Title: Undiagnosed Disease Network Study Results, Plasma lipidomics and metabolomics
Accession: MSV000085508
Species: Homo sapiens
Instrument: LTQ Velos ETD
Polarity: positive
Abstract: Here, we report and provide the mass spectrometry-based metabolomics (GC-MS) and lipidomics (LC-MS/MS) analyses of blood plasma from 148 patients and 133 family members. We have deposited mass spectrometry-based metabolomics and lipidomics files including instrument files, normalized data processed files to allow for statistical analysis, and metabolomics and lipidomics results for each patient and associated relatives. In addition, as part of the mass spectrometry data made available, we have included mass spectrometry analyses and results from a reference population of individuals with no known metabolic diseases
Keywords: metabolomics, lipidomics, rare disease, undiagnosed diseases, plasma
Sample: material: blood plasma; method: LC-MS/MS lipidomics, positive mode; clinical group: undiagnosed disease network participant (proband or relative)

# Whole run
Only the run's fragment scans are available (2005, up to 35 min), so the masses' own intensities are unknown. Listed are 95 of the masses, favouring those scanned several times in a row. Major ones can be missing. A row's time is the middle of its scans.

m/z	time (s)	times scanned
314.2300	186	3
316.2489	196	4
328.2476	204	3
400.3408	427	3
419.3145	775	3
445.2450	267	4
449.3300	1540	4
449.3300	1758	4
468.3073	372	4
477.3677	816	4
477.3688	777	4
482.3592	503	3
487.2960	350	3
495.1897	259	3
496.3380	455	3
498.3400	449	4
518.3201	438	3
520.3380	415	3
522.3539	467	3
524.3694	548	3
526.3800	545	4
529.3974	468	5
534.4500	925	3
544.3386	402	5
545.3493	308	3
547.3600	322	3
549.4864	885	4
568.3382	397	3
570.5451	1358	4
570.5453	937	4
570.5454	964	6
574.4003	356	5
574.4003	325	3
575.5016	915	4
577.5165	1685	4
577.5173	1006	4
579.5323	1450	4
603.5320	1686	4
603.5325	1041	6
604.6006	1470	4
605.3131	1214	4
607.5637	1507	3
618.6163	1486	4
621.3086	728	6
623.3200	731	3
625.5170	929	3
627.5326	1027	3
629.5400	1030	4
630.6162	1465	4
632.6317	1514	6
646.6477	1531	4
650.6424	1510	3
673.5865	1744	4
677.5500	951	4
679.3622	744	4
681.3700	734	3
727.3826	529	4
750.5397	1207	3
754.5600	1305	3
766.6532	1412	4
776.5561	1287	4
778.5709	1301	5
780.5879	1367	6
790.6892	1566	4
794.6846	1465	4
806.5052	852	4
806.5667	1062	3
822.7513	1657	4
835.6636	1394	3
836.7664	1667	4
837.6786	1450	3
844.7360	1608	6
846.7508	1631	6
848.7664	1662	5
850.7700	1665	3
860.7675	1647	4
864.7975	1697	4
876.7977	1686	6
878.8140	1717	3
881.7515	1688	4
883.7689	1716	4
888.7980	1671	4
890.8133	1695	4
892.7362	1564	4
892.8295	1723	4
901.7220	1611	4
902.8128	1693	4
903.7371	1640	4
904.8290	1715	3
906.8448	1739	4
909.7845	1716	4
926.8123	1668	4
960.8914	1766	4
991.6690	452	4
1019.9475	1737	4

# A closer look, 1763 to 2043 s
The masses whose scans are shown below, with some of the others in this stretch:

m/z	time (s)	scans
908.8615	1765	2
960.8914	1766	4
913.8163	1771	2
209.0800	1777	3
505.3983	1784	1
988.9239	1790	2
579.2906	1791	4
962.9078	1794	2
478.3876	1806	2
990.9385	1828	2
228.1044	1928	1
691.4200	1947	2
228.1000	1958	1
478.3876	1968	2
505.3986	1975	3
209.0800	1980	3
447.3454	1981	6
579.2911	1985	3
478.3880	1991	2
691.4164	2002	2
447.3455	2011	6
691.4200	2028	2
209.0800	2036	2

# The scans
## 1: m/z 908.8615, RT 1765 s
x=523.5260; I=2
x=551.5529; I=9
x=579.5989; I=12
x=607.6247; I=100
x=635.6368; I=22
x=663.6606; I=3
The ion is C57H114NO6+. A better scan would help confirm this. Estimated probability 0.98.

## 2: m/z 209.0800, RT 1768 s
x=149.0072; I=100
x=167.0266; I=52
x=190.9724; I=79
Ion formula probably C11H13O4+. A better scan would help confirm this. Much of the strong signal is not assigned to this ion.

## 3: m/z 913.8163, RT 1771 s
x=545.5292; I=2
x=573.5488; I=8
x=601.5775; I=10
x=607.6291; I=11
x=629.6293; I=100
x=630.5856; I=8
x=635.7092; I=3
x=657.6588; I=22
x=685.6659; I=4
The ion is C57H110NaO6+. A better scan would help confirm this.

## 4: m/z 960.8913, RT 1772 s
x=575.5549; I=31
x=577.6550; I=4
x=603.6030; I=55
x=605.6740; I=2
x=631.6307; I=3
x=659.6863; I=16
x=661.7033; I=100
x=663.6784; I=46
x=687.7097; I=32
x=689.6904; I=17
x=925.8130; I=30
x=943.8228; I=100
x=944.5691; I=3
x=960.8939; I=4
Ion formula probably C61H118NO6+.

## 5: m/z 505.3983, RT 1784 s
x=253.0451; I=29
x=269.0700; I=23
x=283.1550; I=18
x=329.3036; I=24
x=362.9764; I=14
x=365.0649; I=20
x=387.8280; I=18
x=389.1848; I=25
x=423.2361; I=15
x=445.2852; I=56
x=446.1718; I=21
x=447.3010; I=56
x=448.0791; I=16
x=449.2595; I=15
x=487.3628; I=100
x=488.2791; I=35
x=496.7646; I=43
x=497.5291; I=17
Ion formula probably C30H53N2O4+. A better scan would help confirm this.

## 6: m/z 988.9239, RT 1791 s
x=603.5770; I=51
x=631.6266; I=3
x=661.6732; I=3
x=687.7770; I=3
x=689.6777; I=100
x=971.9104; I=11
Ion formula probably C63H122NO6+.
Peak assignments: 689.6777 C46H89O3+

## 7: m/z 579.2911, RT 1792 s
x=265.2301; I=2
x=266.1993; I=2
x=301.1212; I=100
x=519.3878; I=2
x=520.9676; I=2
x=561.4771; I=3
Ion formula probably C32H44NaO8+. This ion alone may not settle the call. Estimated probability 0.71.
Peak assignments: 301.1212 C21H17O2+

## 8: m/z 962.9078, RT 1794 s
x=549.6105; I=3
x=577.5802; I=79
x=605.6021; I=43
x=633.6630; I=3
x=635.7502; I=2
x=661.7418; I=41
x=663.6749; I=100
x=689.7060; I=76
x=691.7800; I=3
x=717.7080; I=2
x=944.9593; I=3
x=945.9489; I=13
Ion formula probably C61H120NO6+.

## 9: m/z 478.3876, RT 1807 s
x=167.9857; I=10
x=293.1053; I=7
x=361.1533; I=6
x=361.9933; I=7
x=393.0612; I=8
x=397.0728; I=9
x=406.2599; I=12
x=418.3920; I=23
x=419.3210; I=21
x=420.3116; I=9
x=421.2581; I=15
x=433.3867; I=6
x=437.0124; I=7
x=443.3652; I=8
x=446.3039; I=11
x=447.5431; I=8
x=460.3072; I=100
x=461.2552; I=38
Ion formula probably C29H52NO4+. Much of the strong signal is not assigned to this ion.

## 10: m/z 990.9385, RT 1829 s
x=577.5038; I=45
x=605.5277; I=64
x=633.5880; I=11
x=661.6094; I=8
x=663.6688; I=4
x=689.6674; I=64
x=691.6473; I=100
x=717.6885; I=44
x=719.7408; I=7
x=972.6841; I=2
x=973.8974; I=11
The ion is C63H124NO6+. Estimated probability 0.95.
Peak assignments: 661.6094 C43H81O4+; 577.5038 C36H67NO4+•

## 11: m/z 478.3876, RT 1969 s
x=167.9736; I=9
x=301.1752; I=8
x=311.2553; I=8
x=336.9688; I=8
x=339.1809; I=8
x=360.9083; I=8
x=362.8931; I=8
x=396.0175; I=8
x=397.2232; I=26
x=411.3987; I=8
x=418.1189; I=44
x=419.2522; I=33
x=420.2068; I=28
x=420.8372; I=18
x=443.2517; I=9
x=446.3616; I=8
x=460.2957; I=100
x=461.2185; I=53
Ion formula probably C29H52NO4+. Much of the strong signal is not assigned to this ion.

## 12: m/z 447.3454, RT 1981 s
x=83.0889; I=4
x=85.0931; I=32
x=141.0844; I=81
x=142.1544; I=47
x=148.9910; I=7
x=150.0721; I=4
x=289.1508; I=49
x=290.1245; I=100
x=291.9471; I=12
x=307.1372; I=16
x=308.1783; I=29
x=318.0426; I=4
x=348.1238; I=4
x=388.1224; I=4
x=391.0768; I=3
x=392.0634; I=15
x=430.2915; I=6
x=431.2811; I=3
Ion formula probably C28H47O4+. A better scan would help confirm this. Much of the strong signal is not assigned to this ion.

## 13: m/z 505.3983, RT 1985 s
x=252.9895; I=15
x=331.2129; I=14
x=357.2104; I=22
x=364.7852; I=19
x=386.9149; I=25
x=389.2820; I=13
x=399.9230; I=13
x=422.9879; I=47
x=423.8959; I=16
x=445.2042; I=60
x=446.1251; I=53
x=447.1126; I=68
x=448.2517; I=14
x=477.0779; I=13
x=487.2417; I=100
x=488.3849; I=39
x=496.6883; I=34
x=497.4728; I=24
Ion formula probably C30H53N2O4+. A better scan would help confirm this. Much of the strong signal is not assigned to this ion.

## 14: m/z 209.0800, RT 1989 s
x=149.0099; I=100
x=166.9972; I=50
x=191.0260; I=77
Ion formula probably C11H13O4+. Much of the strong signal is not assigned to this ion.

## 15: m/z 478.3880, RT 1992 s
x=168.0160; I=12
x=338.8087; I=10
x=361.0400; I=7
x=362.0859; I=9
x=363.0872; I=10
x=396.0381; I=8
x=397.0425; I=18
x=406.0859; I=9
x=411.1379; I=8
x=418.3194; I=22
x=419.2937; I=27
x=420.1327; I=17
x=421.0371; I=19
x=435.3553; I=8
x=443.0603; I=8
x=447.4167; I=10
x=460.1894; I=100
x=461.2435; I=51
Ion formula probably C29H52NO4+. A better scan would help confirm this. Much of the strong signal is not assigned to this ion.

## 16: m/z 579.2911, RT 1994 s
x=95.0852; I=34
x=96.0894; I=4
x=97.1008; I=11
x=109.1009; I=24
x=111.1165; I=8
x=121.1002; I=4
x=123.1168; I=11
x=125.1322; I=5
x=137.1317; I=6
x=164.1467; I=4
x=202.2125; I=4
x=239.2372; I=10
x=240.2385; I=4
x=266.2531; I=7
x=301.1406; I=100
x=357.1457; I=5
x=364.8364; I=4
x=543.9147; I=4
Ion formula probably C32H44NaO8+. Estimated probability 0.59.
Peak assignments: 357.1457 C22H22NaO3+; 301.1406 C16H22NaO4+; 239.2372 C16H31O+; 137.1317 C10H17+; 125.1322 C9H17+; 123.1168 C9H15+; 111.1165 C8H15+; 109.1009 C8H13+; 97.1008 C7H13+; 95.0852 C7H11+

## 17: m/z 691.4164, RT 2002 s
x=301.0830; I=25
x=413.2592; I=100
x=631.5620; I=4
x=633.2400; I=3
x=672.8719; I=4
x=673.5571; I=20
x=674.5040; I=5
Ion formula probably C40H60NaO8+. A better scan would help confirm this. Much of the strong signal is not assigned to this ion.

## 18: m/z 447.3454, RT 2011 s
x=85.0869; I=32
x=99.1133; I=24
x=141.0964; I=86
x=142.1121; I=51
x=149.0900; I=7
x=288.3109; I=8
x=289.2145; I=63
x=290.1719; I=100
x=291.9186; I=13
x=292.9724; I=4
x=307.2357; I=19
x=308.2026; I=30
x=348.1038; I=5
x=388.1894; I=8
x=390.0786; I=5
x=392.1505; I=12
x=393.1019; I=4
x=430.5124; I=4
Ion formula probably C28H47O4+. Much of the strong signal is not assigned to this ion.

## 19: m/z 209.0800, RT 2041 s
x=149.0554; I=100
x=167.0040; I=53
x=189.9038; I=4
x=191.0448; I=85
Ion formula probably C11H13O4+. Much of the strong signal is not assigned to this ion.

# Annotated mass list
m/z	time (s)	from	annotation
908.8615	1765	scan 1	probably C57H114NO6+
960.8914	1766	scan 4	tentatively C61H118NO6+
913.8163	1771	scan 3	probably C57H110NaO6+
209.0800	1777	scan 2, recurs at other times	tentatively C11H13O4+ (the spectrum may be mixed) (perhaps background, or a peak's tail)
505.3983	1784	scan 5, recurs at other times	tentatively C30H53N2O4+ (perhaps background, or a peak's tail)
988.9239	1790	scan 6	tentatively C63H122NO6+
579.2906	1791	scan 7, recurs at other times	tentatively C32H44NaO8+ (perhaps background, or a peak's tail)
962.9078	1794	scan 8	tentatively C61H120NO6+
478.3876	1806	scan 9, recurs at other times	tentatively C29H52NO4+ (the spectrum may be mixed) (perhaps background, or a peak's tail)
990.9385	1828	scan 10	C63H124NO6+
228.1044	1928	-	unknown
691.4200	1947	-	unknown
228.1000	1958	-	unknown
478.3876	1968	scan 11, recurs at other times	tentatively C29H52NO4+ (the spectrum may be mixed) (perhaps background, or a peak's tail)
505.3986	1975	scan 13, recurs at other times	tentatively C30H53N2O4+ (the spectrum may be mixed) (perhaps background, or a peak's tail)
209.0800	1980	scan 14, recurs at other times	tentatively C11H13O4+ (the spectrum may be mixed) (perhaps background, or a peak's tail)
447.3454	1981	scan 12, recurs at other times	tentatively C28H47O4+ (the spectrum may be mixed) (perhaps background, or a peak's tail)
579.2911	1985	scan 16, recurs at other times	tentatively C32H44NaO8+ (perhaps background, or a peak's tail)
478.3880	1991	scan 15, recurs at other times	tentatively C29H52NO4+ (the spectrum may be mixed) (perhaps background, or a peak's tail)
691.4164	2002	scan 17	tentatively C40H60NaO8+ (the spectrum may be mixed)
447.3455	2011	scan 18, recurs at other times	tentatively C28H47O4+ (the spectrum may be mixed) (perhaps background, or a peak's tail)
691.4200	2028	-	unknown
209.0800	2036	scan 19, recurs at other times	tentatively C11H13O4+ (the spectrum may be mixed) (perhaps background, or a peak's tail)